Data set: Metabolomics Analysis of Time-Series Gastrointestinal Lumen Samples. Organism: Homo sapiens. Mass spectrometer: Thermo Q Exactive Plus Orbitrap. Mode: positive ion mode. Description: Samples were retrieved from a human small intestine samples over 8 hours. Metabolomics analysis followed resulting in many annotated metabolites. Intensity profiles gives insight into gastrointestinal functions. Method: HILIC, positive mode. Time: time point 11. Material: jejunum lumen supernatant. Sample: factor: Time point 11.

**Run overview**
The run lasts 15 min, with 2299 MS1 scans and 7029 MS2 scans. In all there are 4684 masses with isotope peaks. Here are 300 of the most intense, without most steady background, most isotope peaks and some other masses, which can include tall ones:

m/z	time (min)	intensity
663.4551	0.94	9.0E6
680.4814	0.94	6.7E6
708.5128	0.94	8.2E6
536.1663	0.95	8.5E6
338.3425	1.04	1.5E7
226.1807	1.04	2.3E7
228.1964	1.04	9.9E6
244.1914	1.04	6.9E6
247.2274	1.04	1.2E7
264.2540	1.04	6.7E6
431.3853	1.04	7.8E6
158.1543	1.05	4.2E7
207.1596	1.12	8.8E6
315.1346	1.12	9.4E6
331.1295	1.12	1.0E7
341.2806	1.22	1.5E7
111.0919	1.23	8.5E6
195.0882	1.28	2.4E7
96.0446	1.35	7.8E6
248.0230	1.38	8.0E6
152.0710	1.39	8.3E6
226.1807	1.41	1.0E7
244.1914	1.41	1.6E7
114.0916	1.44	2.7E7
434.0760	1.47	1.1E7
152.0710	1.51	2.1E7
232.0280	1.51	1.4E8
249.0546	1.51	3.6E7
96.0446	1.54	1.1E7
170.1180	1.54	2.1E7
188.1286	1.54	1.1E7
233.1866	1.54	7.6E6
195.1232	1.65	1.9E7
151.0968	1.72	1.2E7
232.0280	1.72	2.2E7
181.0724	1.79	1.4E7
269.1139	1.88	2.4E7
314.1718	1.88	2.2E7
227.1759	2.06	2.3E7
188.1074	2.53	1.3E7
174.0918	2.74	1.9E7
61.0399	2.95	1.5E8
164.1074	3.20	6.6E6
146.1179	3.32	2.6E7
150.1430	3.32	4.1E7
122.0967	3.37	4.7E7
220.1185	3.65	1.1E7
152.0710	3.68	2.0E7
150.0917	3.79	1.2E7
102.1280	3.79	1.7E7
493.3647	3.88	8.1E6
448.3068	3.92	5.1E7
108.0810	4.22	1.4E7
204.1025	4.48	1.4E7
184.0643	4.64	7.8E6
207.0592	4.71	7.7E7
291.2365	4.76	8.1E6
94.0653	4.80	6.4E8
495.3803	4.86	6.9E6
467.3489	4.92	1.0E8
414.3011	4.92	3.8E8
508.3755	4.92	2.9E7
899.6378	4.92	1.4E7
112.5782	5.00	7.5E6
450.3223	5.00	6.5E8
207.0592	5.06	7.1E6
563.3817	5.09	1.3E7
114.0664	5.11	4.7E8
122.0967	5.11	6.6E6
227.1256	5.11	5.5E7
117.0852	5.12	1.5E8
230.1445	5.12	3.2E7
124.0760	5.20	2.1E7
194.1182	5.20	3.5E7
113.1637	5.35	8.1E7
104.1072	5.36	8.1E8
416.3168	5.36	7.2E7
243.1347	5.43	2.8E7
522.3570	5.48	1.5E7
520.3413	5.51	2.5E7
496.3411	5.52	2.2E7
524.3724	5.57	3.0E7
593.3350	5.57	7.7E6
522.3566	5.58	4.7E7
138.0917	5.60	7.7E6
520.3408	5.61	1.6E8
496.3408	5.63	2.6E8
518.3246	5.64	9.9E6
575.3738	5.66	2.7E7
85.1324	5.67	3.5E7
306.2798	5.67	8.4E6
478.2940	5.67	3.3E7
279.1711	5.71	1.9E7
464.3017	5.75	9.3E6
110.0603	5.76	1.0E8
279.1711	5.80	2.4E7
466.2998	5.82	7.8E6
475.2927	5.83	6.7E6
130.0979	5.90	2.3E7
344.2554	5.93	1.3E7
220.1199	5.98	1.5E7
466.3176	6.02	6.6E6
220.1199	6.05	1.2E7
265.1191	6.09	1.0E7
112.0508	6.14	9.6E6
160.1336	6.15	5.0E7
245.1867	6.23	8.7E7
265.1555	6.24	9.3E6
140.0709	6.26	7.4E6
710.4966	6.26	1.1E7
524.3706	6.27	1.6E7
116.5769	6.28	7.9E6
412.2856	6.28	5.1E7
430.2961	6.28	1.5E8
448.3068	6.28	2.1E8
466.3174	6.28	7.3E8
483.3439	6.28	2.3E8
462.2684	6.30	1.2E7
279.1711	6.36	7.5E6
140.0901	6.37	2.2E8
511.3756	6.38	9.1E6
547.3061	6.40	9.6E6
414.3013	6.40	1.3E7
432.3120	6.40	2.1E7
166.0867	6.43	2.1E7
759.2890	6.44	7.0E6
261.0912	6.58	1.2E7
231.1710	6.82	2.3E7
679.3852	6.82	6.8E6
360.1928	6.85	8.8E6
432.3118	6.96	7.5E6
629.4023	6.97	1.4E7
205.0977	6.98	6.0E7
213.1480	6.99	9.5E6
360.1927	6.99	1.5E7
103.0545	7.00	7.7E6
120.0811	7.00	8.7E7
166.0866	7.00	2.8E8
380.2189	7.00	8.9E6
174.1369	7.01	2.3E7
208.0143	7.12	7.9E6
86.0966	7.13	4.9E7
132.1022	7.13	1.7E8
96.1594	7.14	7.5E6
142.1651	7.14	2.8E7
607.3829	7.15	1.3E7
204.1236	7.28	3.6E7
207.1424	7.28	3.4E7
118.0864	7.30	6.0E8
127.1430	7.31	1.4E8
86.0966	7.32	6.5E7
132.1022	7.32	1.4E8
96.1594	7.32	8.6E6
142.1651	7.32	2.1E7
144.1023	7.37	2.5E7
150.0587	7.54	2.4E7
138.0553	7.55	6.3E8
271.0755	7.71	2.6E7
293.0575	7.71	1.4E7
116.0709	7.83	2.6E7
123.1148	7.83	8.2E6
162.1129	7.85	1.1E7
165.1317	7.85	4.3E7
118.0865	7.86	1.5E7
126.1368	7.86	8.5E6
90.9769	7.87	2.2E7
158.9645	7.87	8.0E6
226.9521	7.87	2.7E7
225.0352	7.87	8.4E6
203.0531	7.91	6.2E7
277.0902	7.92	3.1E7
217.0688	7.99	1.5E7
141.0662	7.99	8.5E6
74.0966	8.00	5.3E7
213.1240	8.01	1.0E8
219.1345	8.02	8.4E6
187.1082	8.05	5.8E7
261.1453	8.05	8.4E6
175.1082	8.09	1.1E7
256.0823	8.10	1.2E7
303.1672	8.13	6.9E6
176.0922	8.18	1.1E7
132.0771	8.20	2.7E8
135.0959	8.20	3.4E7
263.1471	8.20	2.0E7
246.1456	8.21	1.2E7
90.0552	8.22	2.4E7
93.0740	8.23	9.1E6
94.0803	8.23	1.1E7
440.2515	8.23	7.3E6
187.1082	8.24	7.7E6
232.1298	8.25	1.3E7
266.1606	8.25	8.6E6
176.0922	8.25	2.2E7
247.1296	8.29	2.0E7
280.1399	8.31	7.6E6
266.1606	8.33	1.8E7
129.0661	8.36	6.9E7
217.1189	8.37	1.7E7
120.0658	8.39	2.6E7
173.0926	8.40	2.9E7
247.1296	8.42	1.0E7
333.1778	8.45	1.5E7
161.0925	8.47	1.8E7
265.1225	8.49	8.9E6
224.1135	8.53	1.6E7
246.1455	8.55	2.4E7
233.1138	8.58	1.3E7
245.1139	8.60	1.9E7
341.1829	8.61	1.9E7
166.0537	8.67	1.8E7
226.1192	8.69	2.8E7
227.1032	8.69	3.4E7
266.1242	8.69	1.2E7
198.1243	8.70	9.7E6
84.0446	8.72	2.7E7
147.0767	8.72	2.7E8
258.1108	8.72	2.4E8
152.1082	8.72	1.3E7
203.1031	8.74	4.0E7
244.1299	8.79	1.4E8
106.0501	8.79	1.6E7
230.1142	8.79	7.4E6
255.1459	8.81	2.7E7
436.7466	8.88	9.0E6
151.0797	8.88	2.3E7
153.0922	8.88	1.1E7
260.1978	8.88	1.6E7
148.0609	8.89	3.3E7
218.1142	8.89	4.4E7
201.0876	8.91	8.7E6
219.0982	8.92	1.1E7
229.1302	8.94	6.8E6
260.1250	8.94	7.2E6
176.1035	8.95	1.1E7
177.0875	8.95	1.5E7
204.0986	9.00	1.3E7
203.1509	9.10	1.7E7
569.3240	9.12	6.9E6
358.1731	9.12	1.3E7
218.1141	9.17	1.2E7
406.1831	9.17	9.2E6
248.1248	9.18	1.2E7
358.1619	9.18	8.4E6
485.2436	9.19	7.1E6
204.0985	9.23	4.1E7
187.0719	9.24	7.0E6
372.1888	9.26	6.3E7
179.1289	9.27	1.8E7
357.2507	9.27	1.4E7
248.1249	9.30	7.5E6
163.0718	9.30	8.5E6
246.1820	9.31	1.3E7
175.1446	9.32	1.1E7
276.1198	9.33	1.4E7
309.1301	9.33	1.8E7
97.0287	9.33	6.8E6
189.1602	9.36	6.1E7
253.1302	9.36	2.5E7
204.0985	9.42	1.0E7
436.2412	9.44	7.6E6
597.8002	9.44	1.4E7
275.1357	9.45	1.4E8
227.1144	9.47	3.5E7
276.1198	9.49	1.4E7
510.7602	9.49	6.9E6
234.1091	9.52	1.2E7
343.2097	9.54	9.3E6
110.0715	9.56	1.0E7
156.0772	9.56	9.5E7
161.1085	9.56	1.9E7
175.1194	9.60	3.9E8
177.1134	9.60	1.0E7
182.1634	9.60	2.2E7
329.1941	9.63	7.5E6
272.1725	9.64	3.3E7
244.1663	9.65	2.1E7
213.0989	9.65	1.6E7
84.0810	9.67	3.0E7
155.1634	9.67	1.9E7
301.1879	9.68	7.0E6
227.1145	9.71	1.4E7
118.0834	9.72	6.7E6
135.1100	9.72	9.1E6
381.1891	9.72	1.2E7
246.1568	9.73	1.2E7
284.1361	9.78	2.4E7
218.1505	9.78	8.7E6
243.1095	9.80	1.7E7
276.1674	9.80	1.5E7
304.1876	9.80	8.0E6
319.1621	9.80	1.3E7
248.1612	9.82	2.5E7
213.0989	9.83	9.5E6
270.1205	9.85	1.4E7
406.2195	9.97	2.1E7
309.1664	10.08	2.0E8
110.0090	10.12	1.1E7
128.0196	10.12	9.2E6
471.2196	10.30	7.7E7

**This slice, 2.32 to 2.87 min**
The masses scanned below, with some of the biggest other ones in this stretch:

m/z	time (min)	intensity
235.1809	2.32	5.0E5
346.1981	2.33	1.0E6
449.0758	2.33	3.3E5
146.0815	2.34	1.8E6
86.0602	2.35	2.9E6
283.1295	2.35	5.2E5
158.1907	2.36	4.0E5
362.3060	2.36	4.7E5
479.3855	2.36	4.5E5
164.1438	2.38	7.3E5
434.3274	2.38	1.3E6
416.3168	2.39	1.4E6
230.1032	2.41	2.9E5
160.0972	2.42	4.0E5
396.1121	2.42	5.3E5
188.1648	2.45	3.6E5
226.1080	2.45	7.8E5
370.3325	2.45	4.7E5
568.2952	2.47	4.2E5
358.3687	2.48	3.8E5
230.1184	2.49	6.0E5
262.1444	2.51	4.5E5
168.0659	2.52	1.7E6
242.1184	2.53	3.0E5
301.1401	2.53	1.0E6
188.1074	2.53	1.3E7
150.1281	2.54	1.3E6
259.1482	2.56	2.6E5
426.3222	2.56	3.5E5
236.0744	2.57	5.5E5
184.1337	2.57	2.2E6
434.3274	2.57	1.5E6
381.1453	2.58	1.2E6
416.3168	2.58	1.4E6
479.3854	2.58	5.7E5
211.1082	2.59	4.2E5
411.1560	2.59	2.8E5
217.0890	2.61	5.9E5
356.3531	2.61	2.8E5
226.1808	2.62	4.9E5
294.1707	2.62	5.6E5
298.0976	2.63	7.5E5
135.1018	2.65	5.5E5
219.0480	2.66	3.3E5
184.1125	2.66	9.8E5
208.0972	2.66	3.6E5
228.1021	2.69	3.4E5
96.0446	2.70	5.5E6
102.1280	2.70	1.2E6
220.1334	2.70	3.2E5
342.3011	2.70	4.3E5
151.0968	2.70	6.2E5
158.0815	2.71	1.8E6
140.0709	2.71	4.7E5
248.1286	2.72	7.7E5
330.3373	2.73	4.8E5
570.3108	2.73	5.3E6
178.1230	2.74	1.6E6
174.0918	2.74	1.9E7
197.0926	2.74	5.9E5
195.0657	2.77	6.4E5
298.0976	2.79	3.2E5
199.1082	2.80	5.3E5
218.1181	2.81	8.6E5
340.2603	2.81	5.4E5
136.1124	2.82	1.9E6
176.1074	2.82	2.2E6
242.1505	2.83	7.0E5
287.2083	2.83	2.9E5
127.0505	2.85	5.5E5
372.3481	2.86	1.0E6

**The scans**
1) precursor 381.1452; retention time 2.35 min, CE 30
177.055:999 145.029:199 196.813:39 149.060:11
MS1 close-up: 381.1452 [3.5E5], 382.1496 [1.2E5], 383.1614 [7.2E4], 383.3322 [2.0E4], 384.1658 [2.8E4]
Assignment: [M+H]+ of C21H20N2O5; probably COc1cc(C=CC(=O)NC(Cc2c[nH]c3ccccc23)C(=O)O)ccc1O or a near isomer.
Structure candidates for C21H20N2O5 [M+H]+, most likely first: COc1cc(C=CC(=O)NC(Cc2c[nH]c3ccccc23)C(=O)O)ccc1O (0.45); COc1cc(C=CC(=O)OC(=O)C(N)Cc2c[nH]c3ccccc23)ccc1O (in silico) (0.05); not listed (0.50)

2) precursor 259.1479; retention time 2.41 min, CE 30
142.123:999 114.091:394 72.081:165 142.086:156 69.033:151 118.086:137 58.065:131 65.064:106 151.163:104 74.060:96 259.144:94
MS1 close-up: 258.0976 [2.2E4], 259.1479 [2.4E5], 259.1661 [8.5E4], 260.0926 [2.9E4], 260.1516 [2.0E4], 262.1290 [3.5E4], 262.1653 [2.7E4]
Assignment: Low-mass fragments fit 142.123 C8H16NO+, 142.086 C7H12NO2+, 114.091 C6H12NO+, 72.081 C4H10N+, 69.033 C4H5O+. Candidate ion formulas, none certain: C12H23N2O2S+, score 0.77. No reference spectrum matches.

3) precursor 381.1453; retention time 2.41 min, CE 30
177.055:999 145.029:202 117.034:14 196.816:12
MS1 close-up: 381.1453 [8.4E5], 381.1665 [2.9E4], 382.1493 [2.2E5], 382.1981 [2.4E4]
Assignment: Tentatively COc1cc(C=CC(=O)NC(Cc2c[nH]c3ccccc23)C(=O)O)ccc1O (C21H20N2O5, [M+H]+).
Structure candidates for C21H20N2O5 [M+H]+, most likely first: COc1cc(C=CC(=O)NC(Cc2c[nH]c3ccccc23)C(=O)O)ccc1O (0.50); COc1cc(C=CC(=O)OC(=O)C(N)Cc2c[nH]c3ccccc23)ccc1O (in silico) (0.04); not listed (0.46)

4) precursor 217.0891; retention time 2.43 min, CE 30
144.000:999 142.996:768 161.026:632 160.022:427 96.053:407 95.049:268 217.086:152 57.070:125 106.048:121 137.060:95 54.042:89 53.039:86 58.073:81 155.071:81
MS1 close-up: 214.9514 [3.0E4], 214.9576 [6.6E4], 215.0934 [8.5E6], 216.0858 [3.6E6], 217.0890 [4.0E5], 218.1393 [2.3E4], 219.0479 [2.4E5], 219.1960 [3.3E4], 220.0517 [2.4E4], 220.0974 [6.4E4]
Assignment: Likely magnesium adduct ion: MgC4H16N3O4Na+.

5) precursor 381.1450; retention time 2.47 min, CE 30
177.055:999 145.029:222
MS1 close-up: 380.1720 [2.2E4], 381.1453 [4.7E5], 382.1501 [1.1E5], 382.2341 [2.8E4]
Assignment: Tentatively COc1cc(C=CC(=O)NC(Cc2c[nH]c3ccccc23)C(=O)O)ccc1O (C21H20N2O5, [M+H]+).
Structure candidates for C21H20N2O5 [M+H]+, most likely first: COc1cc(C=CC(=O)NC(Cc2c[nH]c3ccccc23)C(=O)O)ccc1O (0.50); COc1cc(C=CC(=O)OC(=O)C(N)Cc2c[nH]c3ccccc23)ccc1O (in silico) (0.04); not listed (0.46)

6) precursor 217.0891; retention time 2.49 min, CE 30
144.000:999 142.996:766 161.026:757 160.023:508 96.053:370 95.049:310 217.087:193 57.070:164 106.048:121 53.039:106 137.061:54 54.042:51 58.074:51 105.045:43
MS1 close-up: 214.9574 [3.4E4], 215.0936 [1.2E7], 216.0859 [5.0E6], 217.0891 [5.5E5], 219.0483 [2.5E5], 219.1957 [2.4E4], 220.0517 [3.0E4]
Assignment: Likely magnesium adduct ion: MgC4H16N3O4Na+.

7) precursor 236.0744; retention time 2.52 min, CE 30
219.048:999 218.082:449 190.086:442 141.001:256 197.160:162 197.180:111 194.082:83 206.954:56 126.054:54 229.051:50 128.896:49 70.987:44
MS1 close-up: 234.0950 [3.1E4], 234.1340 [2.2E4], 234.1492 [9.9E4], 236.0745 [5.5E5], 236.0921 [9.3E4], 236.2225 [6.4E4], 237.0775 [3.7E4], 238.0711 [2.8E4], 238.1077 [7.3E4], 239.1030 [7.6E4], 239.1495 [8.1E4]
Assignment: Neutral losses: NH3 to 219.048. Ion formula probably C12H14NO2S+. A better scan would help confirm this.

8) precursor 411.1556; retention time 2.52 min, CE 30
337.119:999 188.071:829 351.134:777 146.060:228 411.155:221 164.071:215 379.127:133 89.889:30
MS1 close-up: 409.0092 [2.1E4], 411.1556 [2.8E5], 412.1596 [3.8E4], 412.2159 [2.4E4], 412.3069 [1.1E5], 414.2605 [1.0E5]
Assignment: Neutral losses: C2H4O2 to 351.134. Ion formula probably C22H23N2O6+.

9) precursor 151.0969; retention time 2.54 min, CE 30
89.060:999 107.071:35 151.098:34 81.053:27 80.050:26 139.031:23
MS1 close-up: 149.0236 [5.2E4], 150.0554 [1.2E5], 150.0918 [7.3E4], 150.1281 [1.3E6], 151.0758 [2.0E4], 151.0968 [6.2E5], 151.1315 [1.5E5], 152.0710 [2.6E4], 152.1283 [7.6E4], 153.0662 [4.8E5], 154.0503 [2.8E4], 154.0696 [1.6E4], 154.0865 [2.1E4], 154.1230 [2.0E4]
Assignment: Likely formula C6H14O4 ([M+H]+, ion C6H15O4+).
Structure candidates for C6H14O4 [M+H]+, most likely first: Triethylene glycol, OCCOCCOCCO (0.41); not listed (0.59)

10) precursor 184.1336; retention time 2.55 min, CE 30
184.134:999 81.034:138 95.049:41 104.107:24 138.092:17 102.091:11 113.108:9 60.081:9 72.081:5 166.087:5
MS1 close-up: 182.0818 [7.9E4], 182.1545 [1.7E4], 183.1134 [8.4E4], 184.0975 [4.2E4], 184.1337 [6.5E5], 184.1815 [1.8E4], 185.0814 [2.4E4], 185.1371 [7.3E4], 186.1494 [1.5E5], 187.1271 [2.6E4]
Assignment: The ion is C10H18NO2+.

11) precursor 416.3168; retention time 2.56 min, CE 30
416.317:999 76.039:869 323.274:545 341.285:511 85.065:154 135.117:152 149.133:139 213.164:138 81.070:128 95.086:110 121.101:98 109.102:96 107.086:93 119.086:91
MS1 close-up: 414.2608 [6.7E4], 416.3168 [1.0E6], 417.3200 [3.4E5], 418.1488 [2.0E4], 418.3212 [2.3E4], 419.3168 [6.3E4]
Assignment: The ion is C26H42NO3+. Class: Steroids and steroid derivatives.

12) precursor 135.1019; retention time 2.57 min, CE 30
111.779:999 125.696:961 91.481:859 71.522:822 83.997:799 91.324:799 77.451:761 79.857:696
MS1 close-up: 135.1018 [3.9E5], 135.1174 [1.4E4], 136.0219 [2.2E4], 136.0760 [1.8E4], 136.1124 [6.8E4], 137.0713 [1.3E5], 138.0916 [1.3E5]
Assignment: Ion formula probably C6H15O3+. A better scan would help confirm this. Much of the strong signal is not assigned to this ion.

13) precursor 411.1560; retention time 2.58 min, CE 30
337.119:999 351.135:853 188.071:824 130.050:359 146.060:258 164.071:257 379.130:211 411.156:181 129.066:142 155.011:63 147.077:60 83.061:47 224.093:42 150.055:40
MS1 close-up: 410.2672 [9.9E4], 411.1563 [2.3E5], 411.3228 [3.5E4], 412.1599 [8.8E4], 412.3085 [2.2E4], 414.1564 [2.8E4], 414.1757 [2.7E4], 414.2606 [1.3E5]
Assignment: Neutral losses: CH4O to 379.130, C2H4O2 to 351.135. Ion formula probably C22H23N2O6+.

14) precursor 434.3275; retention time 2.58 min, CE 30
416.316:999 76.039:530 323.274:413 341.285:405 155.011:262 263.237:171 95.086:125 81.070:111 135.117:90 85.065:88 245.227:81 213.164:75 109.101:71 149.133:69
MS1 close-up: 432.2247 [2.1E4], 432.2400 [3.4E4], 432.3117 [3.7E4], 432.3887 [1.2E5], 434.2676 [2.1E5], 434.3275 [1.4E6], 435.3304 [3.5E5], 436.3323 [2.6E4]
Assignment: C26H43NO4, [M+H]+: Glycolithocholic acid or an isomer (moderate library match). CC(CCC(=O)NCC(=O)O)C1CCC2C3CCC4CC(O)CCC4(C)C3CCC12C. Compound class: Lipids and lipid-like molecules > Steroids and steroid derivatives.

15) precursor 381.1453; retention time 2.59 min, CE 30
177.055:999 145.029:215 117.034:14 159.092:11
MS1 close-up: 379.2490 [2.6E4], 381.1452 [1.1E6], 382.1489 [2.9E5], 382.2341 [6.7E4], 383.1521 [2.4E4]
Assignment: Tentatively COc1cc(C=CC(=O)NC(Cc2c[nH]c3ccccc23)C(=O)O)ccc1O (C21H20N2O5, [M+H]+).
Structure candidates for C21H20N2O5 [M+H]+, most likely first: COc1cc(C=CC(=O)NC(Cc2c[nH]c3ccccc23)C(=O)O)ccc1O (0.50); COc1cc(C=CC(=O)OC(=O)C(N)Cc2c[nH]c3ccccc23)ccc1O (in silico) (0.04); not listed (0.46)

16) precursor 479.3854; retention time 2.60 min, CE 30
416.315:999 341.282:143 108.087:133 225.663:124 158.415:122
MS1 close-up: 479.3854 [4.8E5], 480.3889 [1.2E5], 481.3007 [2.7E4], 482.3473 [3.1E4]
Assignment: Ion formula probably C28H51N2O4+. A better scan would help confirm this.

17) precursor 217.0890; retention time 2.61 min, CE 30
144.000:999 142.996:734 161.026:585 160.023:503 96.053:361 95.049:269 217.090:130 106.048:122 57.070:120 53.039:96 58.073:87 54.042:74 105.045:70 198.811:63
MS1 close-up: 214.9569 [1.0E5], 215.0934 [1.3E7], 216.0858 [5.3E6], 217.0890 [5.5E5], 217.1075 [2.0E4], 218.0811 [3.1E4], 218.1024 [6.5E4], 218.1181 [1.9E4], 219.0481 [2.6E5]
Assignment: Likely magnesium adduct ion: MgC4H16N3O4Na+.

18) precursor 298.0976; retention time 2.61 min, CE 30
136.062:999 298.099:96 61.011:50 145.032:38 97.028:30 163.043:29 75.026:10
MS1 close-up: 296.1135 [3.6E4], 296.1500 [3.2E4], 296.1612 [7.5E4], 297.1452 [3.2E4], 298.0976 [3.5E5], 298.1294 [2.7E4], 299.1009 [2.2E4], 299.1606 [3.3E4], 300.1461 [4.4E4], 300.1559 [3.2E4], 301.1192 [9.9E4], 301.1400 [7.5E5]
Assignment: 5'-methylthioadenosine, C11H15N5O3S, [M+H]+, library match (level 2). SMILES CSCC1OC(n2cnc3c(N)ncnc32)C(O)C1O

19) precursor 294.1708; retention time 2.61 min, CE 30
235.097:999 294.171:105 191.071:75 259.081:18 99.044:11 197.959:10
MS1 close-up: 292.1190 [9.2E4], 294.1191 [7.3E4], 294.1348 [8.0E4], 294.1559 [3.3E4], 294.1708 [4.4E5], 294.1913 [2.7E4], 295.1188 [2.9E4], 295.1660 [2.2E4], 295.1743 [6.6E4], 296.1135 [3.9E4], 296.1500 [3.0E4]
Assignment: The ion is C16H24NO4+.

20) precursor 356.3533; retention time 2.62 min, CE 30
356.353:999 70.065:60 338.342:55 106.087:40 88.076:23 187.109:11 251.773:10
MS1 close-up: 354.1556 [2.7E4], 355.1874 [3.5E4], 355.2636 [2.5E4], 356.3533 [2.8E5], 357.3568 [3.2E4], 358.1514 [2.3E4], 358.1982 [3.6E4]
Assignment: The ion is C22H46NO2+.

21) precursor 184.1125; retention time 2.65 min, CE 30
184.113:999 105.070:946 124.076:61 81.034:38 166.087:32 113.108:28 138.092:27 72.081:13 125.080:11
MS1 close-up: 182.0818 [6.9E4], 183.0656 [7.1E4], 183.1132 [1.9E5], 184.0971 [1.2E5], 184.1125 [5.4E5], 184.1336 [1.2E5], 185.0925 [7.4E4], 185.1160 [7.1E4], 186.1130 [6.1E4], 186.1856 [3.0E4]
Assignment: Likely formula C13H14N ([M]+, ion C13H14N+).
Structure candidates for C13H14N [M]+, most likely first: 1-[(3-methylphenyl)methyl]pyridin-1-ium, Cc1cccc(C[n+]2ccccc2)c1 (0.18); 1-(2-phenylethyl)pyridin-1-ium, c1ccc(CC[n+]2ccccc2)cc1 (0.14); 1-[(2-methylphenyl)methyl]pyridin-1-ium, Cc1ccccc1C[n+]1ccccc1 (0.08); not listed (0.60)

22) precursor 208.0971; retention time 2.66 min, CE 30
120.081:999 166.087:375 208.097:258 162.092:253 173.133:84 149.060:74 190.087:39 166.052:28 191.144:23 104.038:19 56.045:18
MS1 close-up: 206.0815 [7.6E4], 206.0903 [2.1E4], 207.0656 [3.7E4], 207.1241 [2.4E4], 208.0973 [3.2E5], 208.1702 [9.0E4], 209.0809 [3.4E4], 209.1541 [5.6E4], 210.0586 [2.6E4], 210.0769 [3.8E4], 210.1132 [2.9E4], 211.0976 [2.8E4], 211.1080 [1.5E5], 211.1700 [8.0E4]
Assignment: The ion is C11H14NO3+. Class: Carboxylic acids and derivatives.

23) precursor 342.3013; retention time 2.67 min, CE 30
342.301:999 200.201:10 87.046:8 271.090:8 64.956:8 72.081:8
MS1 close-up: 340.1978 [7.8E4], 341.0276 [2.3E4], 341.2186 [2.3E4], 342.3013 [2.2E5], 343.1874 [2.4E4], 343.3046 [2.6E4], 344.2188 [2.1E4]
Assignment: Ion formula probably C20H40NO3+. A better scan would help confirm this.

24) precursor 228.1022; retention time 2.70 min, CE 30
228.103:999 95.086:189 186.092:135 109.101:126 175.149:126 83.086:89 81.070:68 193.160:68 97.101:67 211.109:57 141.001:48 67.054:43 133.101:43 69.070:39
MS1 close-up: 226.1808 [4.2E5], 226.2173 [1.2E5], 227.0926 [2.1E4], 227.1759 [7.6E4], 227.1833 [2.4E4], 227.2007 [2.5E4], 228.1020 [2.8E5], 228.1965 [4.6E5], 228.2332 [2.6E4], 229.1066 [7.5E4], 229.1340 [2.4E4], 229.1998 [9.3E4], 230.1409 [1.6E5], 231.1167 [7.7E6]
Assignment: Neutral losses: C2H2O to 186.092. Low-mass fragments fit 133.101 C10H13+, 95.086 C7H11+, 81.070 C6H9+, 69.070 C5H9+, 67.054 C5H7+. Formula: undetermined. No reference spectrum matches. The spectrum may be mixed.

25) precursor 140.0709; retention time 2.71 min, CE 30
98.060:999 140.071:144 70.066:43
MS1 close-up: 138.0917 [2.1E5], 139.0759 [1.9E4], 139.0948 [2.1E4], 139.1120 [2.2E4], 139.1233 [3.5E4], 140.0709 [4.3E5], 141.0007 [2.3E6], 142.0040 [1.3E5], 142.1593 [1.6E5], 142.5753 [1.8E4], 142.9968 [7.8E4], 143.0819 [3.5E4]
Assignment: The ion is C7H10NO2+.
Structure candidates for C7H11NO3 [M+H-H2O]+, most likely first: 2-oxo-1-pyrrolidinepropionate, O=C(O)CCN1CCCC1=O (0.44); not listed (0.56)

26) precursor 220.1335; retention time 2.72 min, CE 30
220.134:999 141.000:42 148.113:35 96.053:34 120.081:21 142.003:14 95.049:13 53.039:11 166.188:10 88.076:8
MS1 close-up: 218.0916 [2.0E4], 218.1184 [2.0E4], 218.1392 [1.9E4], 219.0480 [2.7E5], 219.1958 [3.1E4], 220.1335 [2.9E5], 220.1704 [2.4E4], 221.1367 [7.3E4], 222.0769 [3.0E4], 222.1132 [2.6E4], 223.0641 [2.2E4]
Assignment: Low-mass fragments fit 148.113 C10H14N+, 120.081 C8H10N+, 95.049 C6H7O+, 88.076 C4H10NO+, 53.039 C4H5+. Possible markers: 120.081 (phenylalanine immonium). Formula: undetermined. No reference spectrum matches.

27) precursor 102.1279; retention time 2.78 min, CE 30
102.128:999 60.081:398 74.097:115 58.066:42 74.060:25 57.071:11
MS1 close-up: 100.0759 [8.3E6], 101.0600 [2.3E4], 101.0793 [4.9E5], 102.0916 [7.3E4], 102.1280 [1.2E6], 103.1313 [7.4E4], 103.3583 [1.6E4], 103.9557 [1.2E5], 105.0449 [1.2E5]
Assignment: The ion is C6H16N+. Class: Organonitrogen compounds.

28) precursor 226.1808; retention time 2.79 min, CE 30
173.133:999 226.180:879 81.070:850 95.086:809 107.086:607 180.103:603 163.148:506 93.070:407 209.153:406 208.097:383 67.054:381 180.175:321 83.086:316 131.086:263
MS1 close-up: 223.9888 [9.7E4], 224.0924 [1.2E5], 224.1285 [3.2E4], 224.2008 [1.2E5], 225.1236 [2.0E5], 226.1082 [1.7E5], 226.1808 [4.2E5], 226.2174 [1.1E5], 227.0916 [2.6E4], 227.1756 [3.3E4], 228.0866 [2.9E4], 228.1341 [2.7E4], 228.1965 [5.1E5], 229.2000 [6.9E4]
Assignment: The ion is C13H24NO2+.

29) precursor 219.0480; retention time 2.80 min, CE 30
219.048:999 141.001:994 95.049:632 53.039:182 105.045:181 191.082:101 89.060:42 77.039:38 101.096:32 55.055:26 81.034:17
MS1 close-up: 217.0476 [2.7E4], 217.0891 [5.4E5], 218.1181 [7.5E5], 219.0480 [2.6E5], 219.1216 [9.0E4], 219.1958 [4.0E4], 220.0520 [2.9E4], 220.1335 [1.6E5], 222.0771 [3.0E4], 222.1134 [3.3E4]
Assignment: Likely formula C12H10O2S ([M+H]+, ion C12H11O2S+). Class: Benzene and substituted derivatives.
Structure candidates for C12H10O2S [M+H]+, most likely first: Diphenylsulfone, O=S(=O)(c1ccccc1)c1ccccc1 (0.45); not listed (0.55)

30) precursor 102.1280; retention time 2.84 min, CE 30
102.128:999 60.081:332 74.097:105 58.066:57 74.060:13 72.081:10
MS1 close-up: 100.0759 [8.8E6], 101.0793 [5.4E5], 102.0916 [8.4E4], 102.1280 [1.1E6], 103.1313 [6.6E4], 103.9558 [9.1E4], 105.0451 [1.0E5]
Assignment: The ion is C6H16N+. Class: Organonitrogen compounds.

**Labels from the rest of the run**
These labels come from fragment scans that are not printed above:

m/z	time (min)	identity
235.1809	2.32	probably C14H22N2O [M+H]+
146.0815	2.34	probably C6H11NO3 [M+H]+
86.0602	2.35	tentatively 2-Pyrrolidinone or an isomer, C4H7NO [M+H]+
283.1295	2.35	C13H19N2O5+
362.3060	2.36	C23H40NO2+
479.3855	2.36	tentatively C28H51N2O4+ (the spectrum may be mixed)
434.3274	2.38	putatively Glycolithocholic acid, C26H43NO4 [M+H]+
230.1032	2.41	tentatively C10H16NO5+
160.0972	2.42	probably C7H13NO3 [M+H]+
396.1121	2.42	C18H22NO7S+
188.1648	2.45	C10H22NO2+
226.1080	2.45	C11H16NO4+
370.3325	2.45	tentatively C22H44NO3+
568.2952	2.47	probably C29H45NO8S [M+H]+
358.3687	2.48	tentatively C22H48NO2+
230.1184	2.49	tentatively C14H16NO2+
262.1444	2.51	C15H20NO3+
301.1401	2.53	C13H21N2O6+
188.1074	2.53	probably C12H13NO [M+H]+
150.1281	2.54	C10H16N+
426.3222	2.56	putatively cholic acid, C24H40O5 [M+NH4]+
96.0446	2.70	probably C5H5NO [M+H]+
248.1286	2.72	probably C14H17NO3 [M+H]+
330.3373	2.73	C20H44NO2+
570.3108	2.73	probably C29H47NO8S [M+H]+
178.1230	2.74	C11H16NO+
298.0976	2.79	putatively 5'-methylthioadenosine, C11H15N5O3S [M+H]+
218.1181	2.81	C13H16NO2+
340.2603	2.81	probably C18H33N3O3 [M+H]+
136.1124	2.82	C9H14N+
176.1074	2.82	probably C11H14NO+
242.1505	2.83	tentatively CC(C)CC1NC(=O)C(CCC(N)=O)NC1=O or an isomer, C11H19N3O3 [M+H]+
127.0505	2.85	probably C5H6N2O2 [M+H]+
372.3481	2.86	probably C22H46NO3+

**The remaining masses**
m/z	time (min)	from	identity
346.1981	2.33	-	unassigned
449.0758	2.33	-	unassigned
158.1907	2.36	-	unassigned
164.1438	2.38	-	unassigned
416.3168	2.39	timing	probably [M+H-H2O]+ of the molecule that gives 434.3274 (putatively Glycolithocholic acid)
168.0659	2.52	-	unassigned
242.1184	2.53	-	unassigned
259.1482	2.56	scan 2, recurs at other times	unassigned (perhaps background, or a peak's tail)
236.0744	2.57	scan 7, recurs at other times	tentatively C12H14NO2S+ (perhaps background, or a peak's tail)
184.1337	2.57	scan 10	C10H18NO2+
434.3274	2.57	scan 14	tentatively Glycolithocholic acid or an isomer, C26H43NO4 [M+H]+
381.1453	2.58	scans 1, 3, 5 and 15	likely COc1cc(C=CC(=O)NC(Cc2c[nH]c3ccccc23)C(=O)O)ccc1O or an isomer, C21H20N2O5 [M+H]+
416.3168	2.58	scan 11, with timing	probably [M+H-H2O]+ of the molecule that gives 434.3274 (tentatively Glycolithocholic acid or an isomer)
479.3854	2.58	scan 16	tentatively C28H51N2O4+
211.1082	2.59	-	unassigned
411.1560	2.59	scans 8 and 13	tentatively C22H23N2O6+
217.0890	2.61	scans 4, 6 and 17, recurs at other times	probably a magnesium adduct ion (perhaps background, or a peak's tail)
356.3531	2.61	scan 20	C22H46NO2+
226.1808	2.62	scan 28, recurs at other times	C13H24NO2+ (perhaps background, or a peak's tail)
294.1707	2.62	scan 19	C16H24NO4+
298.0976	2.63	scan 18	putatively 5'-methylthioadenosine, C11H15N5O3S [M+H]+
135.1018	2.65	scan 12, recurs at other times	tentatively C6H15O3+ (the spectrum may be mixed) (perhaps background, or a peak's tail)
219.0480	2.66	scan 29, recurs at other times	probably C12H10O2S [M+H]+ (perhaps background, or a peak's tail)
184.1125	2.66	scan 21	probably C13H14N [M]+
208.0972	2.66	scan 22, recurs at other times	C11H14NO3+ (perhaps background, or a peak's tail)
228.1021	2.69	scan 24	unassigned
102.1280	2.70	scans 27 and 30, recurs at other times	C6H16N+ (perhaps background, or a peak's tail)
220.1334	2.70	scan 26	unassigned
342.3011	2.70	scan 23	tentatively C20H40NO3+
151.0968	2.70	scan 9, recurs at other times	probably C6H14O4 [M+H]+ (perhaps background, or a peak's tail)
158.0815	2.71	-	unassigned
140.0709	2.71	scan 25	C7H10NO2+
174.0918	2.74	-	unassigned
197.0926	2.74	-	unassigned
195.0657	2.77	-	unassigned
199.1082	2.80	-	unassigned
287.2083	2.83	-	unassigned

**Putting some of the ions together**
- At 2.38 min, 2 masses probably come from one molecule, putatively Glycolithocholic acid (C26H43NO4): 434.3274 [M+H]+ and 416.3168 [M+H-H2O]+.
- At 2.57 min, 2 masses probably come from one molecule, tentatively Glycolithocholic acid or an isomer (C26H43NO4): 434.3274 [M+H]+ and 416.3168 [M+H-H2O]+.